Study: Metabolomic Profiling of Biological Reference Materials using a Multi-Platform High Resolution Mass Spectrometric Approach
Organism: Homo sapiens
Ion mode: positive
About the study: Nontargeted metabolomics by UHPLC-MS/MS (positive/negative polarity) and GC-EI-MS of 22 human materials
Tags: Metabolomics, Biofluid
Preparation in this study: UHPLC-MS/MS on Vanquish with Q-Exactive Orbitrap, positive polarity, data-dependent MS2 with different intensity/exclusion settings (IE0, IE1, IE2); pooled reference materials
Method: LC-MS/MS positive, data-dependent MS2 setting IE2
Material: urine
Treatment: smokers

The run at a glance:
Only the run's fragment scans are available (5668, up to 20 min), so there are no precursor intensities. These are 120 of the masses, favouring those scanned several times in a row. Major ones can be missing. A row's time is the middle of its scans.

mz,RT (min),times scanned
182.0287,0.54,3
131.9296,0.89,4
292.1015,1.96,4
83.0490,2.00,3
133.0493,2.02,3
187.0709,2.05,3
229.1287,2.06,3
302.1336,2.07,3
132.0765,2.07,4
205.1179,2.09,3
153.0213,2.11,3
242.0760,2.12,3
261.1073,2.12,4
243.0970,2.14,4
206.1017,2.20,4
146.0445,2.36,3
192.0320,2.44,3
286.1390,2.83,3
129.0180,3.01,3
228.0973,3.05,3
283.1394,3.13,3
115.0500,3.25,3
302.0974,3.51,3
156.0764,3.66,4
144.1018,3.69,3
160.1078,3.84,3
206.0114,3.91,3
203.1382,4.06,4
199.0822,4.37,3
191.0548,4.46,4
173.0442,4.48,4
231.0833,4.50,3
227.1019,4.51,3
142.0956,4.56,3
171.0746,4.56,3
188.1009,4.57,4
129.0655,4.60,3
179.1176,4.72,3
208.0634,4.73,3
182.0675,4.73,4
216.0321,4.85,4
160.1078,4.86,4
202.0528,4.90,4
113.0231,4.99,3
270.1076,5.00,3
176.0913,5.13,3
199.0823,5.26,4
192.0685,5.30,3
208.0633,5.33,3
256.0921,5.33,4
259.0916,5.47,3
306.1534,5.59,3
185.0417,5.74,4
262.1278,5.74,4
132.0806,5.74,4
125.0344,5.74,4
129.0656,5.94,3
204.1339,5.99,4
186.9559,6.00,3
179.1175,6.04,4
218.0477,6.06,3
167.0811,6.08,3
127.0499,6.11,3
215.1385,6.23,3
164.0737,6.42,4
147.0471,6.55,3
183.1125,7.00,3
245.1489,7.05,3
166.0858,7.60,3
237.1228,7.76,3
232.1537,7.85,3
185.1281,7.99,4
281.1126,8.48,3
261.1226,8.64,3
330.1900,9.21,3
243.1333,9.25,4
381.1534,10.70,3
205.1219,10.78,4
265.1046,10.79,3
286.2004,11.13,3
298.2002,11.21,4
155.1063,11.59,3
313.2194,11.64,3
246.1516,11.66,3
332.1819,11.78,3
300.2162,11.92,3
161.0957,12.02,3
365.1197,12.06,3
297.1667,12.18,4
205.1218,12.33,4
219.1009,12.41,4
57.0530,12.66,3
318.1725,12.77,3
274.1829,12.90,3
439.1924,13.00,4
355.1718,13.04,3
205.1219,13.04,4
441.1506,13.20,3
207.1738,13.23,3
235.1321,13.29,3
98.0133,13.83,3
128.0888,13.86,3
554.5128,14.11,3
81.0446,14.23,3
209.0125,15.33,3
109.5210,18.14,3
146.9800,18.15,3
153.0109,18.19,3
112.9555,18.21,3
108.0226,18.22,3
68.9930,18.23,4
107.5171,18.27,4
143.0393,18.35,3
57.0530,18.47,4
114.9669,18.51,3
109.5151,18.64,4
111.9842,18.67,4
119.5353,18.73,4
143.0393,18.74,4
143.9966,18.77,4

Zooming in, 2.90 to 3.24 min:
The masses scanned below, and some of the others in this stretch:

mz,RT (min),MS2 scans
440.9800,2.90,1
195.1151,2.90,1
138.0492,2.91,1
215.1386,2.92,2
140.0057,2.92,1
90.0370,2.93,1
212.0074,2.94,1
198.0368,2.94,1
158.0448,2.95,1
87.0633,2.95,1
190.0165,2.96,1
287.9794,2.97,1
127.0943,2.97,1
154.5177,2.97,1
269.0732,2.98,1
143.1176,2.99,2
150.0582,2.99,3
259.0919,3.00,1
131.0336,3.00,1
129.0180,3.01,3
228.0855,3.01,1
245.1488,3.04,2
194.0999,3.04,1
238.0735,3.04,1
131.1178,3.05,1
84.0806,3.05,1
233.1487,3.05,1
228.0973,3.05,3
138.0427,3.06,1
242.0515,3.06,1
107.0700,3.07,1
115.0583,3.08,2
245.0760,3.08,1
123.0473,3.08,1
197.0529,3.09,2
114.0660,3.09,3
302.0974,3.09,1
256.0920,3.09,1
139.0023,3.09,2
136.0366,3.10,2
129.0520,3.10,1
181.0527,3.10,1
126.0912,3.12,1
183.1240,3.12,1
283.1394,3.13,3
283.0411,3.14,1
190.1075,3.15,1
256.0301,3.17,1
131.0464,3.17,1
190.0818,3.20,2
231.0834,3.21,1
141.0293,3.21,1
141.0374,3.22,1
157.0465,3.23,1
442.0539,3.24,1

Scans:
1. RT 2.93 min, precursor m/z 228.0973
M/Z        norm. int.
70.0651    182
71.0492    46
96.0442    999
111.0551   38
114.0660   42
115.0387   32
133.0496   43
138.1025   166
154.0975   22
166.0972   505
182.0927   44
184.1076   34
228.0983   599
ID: Ion formula C9H14N3O4+; adduct and structure open. (p = 0.98).
Peak formulas, by exact mass: m/z 70.0651 C4H8N+ | m/z 71.0492 C4H7O+ | m/z 96.0442 C5H6NO+ | m/z 114.0660 C4H8N3O+ | m/z 133.0496 C5H9O4+ (C4H5N3 lost) | m/z 138.1025 C7H12N3+ (C2H2O4 lost) | m/z 166.0972 C8H12N3O+ (CH2O3 lost) | m/z 182.0927 C8H12N3O2+ (CH2O2 lost) | m/z 228.0983 C9H14N3O4+ (precursor)

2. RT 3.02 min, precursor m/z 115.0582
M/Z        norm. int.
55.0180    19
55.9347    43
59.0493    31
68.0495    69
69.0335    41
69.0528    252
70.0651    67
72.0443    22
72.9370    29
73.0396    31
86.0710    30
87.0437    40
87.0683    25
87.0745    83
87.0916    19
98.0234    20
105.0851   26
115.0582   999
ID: Ion formula C5H8NO2+; adduct and structure open. The selected precursor is its M+1 isotope peak.

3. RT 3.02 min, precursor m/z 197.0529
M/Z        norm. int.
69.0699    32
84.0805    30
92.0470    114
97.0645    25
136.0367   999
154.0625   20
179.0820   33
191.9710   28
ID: C6H10N2NaO4+; most likely C6H10N2O4 as [M+Na]+. No structure assigned. (p = 0.71).
Structure candidates for C6H10N2O4 [M+Na]+, most likely first: 4-carbamoyloxybut-2-enyl carbamate, NC(=O)OCC=CCOC(N)=O, p=0.36 | none of these, p=0.64
Peak formulas, by exact mass: m/z 92.0470 C4H7NNa+ | m/z 136.0367 C5H7NNaO2+ (CH3NO2 lost)

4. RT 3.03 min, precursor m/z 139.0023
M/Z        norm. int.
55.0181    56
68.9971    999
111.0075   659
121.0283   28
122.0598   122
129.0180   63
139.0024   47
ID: Ion formula C6H3O4+; adduct and structure open. (p = 1.00).
Structure candidates for C6H4O5 [M+H-H2O]+, most likely first: 2-hydroxy-6-oxopyran-4-carboxylic acid, O=C(O)c1cc(O)oc(=O)c1, p=0.05 | 4-hydroxy-6-oxopyran-3-carboxylic acid, O=C(O)c1coc(=O)cc1O, p=0.05 | 4-hydroxy-6-oxopyran-2-carboxylic acid, O=C(O)c1cc(O)cc(=O)o1, p=0.04 | none of these, p=0.86
Peak formulas, by exact mass: m/z 55.0181 C3H3O+ (C3O3 lost) | m/z 68.9971 C3HO2+ (C3H2O2 lost) | m/z 111.0075 C5H3O3+ (CO lost) | m/z 139.0024 C6H3O4+ (precursor)

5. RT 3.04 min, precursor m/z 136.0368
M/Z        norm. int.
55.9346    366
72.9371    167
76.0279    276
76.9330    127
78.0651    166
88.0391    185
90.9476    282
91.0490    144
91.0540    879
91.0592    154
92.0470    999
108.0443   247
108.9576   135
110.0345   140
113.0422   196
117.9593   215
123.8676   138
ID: Ion formula probably C5H7NNaO2+. This ion alone may not settle the call.

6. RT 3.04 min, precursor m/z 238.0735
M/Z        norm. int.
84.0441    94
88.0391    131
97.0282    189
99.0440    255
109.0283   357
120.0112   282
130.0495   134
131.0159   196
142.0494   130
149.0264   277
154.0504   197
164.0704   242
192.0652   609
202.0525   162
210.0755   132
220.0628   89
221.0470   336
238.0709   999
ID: Precursor loses NH3 to 221.0470, H2O to 220.0628, 2 H2O to 202.0525. By mass alone: 130.0495 C5H8NO3+, 99.0440 C5H7O2+, 88.0391 C3H6NO2+, 84.0441 C4H6NO+. Often a marker: 84.0441 (glutamate or glutamine fragment); isomers are possible.

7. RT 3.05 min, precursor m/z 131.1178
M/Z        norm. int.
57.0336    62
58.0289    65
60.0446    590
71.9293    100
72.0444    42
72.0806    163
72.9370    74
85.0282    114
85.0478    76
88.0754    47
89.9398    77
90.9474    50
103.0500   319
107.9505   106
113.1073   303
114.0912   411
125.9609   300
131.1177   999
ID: C6H15N2O+; most likely C6H14N2O as [M+H]+. No structure assigned. (p = 0.86).
Structure candidates for C6H14N2O [M+H]+, most likely first: N-acetylputrescine, CC(=O)NCCCCN, p=0.13 | none of these, p=0.87
Peak formulas, by exact mass: m/z 57.0336 C3H5O+ (C3H10N2 lost) | m/z 58.0289 C2H4NO+ (C4H11N lost) | m/z 60.0446 C2H6NO+ (C4H9N lost) | m/z 72.0444 C3H6NO+ (C3H9N lost) | m/z 72.0806 C4H10N+ (C2H5NO lost) | m/z 88.0754 C4H10NO+ (C2H5N lost) | m/z 113.1073 C6H13N2+ (H2O lost) | m/z 114.0912 C6H12NO+ (NH3 lost) | m/z 131.1177 C6H15N2O+ (precursor)

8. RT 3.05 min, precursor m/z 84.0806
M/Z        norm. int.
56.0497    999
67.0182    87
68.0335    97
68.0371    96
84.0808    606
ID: C5H10N+; most likely C5H9N as [M+H]+. No structure assigned. (p = 0.95).
Structure candidates for C5H9N [M+H]+, most likely first: Pentanenitrile, CCCCC#N, p=0.18 | 2-Methylbutyronitrile, CCC(C)C#N, p=0.05 | 1-methyl-1-azaspiro[2.2]pentane, CN1CC12CC2, p=0.04 | none of these, p=0.73
Peak formulas, by exact mass: m/z 56.0497 C3H6N+ (C2H4 lost) | m/z 84.0808 C5H10N+ (precursor)

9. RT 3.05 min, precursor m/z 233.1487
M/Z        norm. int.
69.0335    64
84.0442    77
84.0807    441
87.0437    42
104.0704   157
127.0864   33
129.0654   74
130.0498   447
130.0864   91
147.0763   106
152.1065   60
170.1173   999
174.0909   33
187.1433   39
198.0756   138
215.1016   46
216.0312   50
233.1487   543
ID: C10H21N2O4+; most likely C10H20N2O4 as [M+H]+. No structure assigned. (p = 0.96). Class: Carboxylic acids and derivatives.
Peak formulas, by exact mass: m/z 69.0335 C4H5O+ | m/z 84.0442 C4H6NO+ | m/z 84.0807 C5H10N+ | m/z 87.0437 C4H7O2+ | m/z 104.0704 C4H10NO2+ | m/z 129.0654 C5H9N2O2+ | m/z 130.0498 C5H8NO3+ | m/z 130.0864 C6H12NO2+ | m/z 147.0763 C5H11N2O3+ (C5H10O lost) | m/z 152.1065 C9H14NO+ | m/z 170.1173 C9H16NO2+ (CH5NO2 lost) | m/z 233.1487 C10H21N2O4+ (precursor)

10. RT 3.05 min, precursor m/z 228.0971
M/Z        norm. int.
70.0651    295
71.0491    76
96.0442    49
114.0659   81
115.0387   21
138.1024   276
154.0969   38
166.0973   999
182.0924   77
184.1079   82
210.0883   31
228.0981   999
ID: C9H14N3O4+; most likely C9H13N3O4 as [M+H]+. No structure assigned. (p = 0.77).
Peak formulas, by exact mass: m/z 70.0651 C4H8N+ | m/z 71.0491 C4H7O+ | m/z 96.0442 C5H6NO+ | m/z 114.0659 C4H8N3O+ | m/z 138.1024 C7H12N3+ (C2H2O4 lost) | m/z 166.0973 C8H12N3O+ (CH2O3 lost) | m/z 182.0924 C8H12N3O2+ (CH2O2 lost) | m/z 184.1079 C8H14N3O2+ (CO2 lost) | m/z 228.0981 C9H14N3O4+ (precursor)

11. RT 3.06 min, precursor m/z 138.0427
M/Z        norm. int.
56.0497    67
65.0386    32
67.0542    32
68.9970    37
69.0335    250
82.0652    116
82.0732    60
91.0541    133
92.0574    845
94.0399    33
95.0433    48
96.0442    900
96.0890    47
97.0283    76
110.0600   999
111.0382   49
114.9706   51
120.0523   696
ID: By mass alone: 97.0283 C5H5O2+, 96.0442 C5H6NO+, 69.0335 C4H5O+, 56.0497 C3H6N+.

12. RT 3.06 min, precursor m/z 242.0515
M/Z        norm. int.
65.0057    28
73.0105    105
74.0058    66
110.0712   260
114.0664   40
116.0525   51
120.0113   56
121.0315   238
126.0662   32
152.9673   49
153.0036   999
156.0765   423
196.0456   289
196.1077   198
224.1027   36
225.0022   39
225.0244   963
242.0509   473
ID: C7H16NO4S2+; most likely C7H15NO4S2 as [M+H]+. No structure assigned. (p = 0.98).
Structure candidates for C7H15NO4S2 [M+H]+, most likely first: 2-amino-3-(3-methylsulfonylpropylsulfanyl)propanoic acid, CS(=O)(=O)CCCSCC(N)C(=O)O (in silico), p=0.13 | none of these, p=0.87
Peak formulas, by exact mass: m/z 73.0105 C3H5S+ | m/z 74.0058 C2H4NS+ | m/z 116.0525 C5H10NS+ | m/z 120.0113 C3H6NO2S+ | m/z 121.0315 C4H9O2S+ | m/z 152.9673 C3H5O3S2+ (C4H11NO lost) | m/z 153.0036 C4H9O2S2+ (C3H7NO2 lost) | m/z 196.0456 C6H14NO2S2+ (CH2O2 lost) | m/z 225.0244 C7H13O4S2+ (NH3 lost) | m/z 242.0509 C7H16NO4S2+ (precursor)

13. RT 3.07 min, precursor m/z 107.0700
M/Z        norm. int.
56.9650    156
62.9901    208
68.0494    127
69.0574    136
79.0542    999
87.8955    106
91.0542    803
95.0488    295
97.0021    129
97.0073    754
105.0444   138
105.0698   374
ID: Ion formula C4H11O3+; adduct and structure open. This scan alone may not settle the call.

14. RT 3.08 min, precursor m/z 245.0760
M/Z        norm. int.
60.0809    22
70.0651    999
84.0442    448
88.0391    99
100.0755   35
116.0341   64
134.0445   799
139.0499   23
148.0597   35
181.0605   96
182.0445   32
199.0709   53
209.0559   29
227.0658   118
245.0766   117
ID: C9H13N2O6+; most likely C9H12N2O6 as [M+H]+. No structure assigned. (p = 0.89).
Structure candidates, most likely first: PyroGlu-Asp, O=C(O)CC(NC(=O)C1CCC(=O)N1)C(=O)O as [M+H]+, p=0.50 | NC(CCC(=O)O)C(=O)NC(CC(=O)O)C(=O)O as [M+H-H2O]+, p=0.04 | none of these, p=0.46
Peak formulas, by exact mass: m/z 70.0651 C4H8N+ | m/z 84.0442 C4H6NO+ | m/z 88.0391 C3H6NO2+ | m/z 116.0341 C4H6NO3+ | m/z 134.0445 C4H8NO4+ | m/z 181.0605 C8H9N2O3+ (CH2O2 + H2O lost) | m/z 199.0709 C8H11N2O4+ (CH2O2 lost) | m/z 227.0658 C9H11N2O5+ (H2O lost) | m/z 245.0766 C9H13N2O6+ (precursor)

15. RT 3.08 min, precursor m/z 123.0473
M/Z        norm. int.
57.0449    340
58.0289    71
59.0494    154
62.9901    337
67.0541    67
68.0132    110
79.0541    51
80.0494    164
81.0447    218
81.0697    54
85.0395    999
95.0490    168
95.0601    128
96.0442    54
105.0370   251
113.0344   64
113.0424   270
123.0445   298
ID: Precursor loses H2O to 105.0370. By mass alone: 59.0494 C3H7O+.

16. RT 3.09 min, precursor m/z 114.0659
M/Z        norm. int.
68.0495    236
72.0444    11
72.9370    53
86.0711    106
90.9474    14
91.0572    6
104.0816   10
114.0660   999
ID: Ion formula C4H8N3O+; adduct and structure open.

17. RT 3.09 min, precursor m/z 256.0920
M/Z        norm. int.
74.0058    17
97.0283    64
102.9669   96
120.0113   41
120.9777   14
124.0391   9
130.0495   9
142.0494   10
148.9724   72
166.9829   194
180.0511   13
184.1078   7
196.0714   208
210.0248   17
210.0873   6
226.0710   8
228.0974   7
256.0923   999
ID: Ion formula C10H14N3O5+; adduct and structure open. This scan alone may not settle the call.

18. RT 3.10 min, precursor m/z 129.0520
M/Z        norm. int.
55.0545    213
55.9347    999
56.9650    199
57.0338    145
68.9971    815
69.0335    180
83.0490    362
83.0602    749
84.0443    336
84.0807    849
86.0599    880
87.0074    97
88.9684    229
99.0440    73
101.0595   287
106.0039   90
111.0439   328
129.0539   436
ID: By mass alone: 84.0443 C4H6NO+, 83.0602 C4H7N2+, 57.0338 C3H5O+. Often a marker: 84.0443 (glutamate or glutamine fragment); isomers are possible.

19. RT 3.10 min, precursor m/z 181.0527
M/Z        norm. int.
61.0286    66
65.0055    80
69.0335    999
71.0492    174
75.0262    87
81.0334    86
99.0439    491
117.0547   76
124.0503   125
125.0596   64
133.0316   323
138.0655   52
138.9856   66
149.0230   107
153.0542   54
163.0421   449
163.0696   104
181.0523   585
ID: C6H13O4S+; most likely C6H12O4S as [M+H]+. No structure assigned. (p = 0.83).
Structure candidates for C6H12O4S [M+H]+, most likely first: C[S+]([O-])C=CC(O)C(O)CO (in silico), p=0.07 | 5-(hydroxymethyl)-3-methylsulfanyloxolane-2,4-diol, CSC1C(O)OC(CO)C1O, p=0.04 | 2-(hydroxymethyl)-4-methylsulfanyloxolane-3,4-diol, CSC1(O)COC(CO)C1O, p=0.03 | none of these, p=0.86
Peak formulas, by exact mass: m/z 61.0286 C2H5O2+ | m/z 65.0055 CH5OS+ | m/z 69.0335 C4H5O+ | m/z 71.0492 C4H7O+ | m/z 75.0262 C3H7S+ | m/z 81.0334 C5H5O+ | m/z 99.0439 C5H7O2+ | m/z 117.0547 C5H9O3+ (CH4OS lost) | m/z 133.0316 C5H9O2S+ (CH4O2 lost) | m/z 163.0421 C6H11O3S+ (H2O lost) | m/z 181.0523 C6H13O4S+ (precursor)

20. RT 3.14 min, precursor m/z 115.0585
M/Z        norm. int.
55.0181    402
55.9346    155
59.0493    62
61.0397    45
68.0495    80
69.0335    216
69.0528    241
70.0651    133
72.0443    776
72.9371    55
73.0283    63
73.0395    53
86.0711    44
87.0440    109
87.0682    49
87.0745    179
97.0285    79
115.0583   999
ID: Precursor loses CH2O2 to 69.0528.

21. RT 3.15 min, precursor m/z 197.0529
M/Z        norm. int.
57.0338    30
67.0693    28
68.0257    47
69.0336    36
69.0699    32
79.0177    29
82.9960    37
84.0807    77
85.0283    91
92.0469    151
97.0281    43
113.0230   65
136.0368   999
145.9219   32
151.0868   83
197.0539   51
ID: Ion formula probably C6H10N2NaO4+. (p = 0.83).
Structure candidates for C6H10N2O4 [M+Na]+, most likely first: 4-carbamoyloxybut-2-enyl carbamate, NC(=O)OCC=CCOC(N)=O, p=0.36 | none of these, p=0.64
Peak formulas, by exact mass: m/z 84.0807 C5H10N+ | m/z 85.0283 C4H5O2+ | m/z 92.0469 C4H7NNa+ | m/z 97.0281 C5H5O2+ | m/z 113.0230 C5H5O3+ (CH5N2NaO lost) | m/z 136.0368 C5H7NNaO2+ (CH3NO2 lost) | m/z 197.0539 C6H10N2NaO4+ (precursor)

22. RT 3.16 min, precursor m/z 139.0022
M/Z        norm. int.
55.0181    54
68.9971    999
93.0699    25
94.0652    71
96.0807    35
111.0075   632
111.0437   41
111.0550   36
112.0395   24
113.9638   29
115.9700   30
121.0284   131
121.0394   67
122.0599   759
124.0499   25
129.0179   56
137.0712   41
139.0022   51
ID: Ion formula C6H3O4+; adduct and structure open. This ion alone may not settle the call. (p = 0.90).
Peak formulas, by exact mass: m/z 55.0181 C3H3O+ (C3O3 lost) | m/z 68.9971 C3HO2+ (C3H2O2 lost) | m/z 111.0075 C5H3O3+ (CO lost) | m/z 139.0022 C6H3O4+ (precursor)

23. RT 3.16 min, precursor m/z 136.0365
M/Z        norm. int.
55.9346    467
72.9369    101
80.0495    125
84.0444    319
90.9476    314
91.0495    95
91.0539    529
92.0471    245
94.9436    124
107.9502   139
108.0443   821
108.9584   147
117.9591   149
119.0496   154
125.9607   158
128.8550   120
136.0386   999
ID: Ion formula C5H7NNaO2+; adduct and structure open. This ion alone may not settle the call.

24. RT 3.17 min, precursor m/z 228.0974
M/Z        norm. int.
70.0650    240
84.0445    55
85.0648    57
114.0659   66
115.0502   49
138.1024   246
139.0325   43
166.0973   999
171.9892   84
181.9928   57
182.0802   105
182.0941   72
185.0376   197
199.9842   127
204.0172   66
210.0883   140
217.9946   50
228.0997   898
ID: Tentative formulas, best first: C9H14N3O4+, score 0.90. If right, neutral C9H13N3O4, [M+H]+. Under C9H14N3O4+: assigned ions: 166.0973 C8H12N3O+, 138.1024 C7H12N3+, 115.0502 C4H7N2O2+, 114.0659 C4H8N3O+, 85.0648 C5H9O+, 84.0445 C4H6NO+, 70.0650 C4H8N+.

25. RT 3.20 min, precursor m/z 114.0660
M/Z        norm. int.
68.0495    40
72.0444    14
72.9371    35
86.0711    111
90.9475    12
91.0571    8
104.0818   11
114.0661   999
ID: Likely Creatinine, CN1CC(=O)NC1=N or a close isomer (C4H7N3O, [M+H]+). (p = 0.72).
Structure candidates, most likely first: Creatinine, CN1CC(=O)NC1=N as [M+H]+, p=0.36 | Creatine, CN(CC(=O)O)C(=N)N as [M+H-H2O]+, p=0.07 | none of these, p=0.57
Peak formulas, by exact mass: m/z 72.0444 C3H6NO+ (CH2N2 lost) | m/z 86.0711 C3H8N3+ (CO lost) | m/z 114.0661 C4H8N3O+ (precursor)

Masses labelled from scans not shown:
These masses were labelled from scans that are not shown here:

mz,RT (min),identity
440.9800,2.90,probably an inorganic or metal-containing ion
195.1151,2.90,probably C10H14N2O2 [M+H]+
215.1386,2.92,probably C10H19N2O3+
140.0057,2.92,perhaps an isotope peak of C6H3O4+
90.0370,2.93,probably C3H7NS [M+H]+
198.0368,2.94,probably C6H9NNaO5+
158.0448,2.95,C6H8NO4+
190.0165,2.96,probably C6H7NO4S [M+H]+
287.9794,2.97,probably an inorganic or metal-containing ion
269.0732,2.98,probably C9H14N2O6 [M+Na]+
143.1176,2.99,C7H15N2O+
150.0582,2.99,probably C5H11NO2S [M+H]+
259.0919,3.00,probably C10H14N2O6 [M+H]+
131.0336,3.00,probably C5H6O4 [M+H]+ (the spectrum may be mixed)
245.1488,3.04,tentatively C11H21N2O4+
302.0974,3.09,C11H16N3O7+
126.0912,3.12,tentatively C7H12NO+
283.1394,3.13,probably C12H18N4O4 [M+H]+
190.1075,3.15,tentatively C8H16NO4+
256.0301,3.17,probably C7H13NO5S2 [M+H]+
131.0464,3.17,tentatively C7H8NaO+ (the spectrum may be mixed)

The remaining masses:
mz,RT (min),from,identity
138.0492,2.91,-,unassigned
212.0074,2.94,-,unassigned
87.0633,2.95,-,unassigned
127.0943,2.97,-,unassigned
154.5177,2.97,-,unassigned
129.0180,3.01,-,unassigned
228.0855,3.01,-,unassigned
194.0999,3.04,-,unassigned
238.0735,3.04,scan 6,unassigned
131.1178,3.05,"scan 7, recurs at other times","probably C6H14N2O [M+H]+ (perhaps background, or a peak's tail)"
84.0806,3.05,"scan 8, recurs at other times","probably C5H9N [M+H]+ (perhaps background, or a peak's tail)"
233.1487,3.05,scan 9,probably C10H20N2O4 [M+H]+
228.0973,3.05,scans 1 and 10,probably C9H13N3O4 [M+H]+
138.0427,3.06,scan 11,unassigned
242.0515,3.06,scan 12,probably C7H15NO4S2 [M+H]+
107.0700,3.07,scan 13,probably C4H11O3+
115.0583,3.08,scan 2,perhaps an isotope peak of C5H8NO2+
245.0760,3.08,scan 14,probably C9H12N2O6 [M+H]+
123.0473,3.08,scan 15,unassigned
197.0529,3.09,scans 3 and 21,probably C6H10N2O4 [M+Na]+
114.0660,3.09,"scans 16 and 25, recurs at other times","likely Creatinine or an isomer, C4H7N3O [M+H]+ (perhaps background, or a peak's tail)"
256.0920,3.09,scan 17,probably C10H14N3O5+
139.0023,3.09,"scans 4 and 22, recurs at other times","C6H3O4+ (perhaps background, or a peak's tail)"
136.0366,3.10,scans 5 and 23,tentatively C5H7NNaO2+
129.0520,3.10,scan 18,unassigned
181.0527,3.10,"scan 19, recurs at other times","probably C6H12O4S [M+H]+ (perhaps background, or a peak's tail)"
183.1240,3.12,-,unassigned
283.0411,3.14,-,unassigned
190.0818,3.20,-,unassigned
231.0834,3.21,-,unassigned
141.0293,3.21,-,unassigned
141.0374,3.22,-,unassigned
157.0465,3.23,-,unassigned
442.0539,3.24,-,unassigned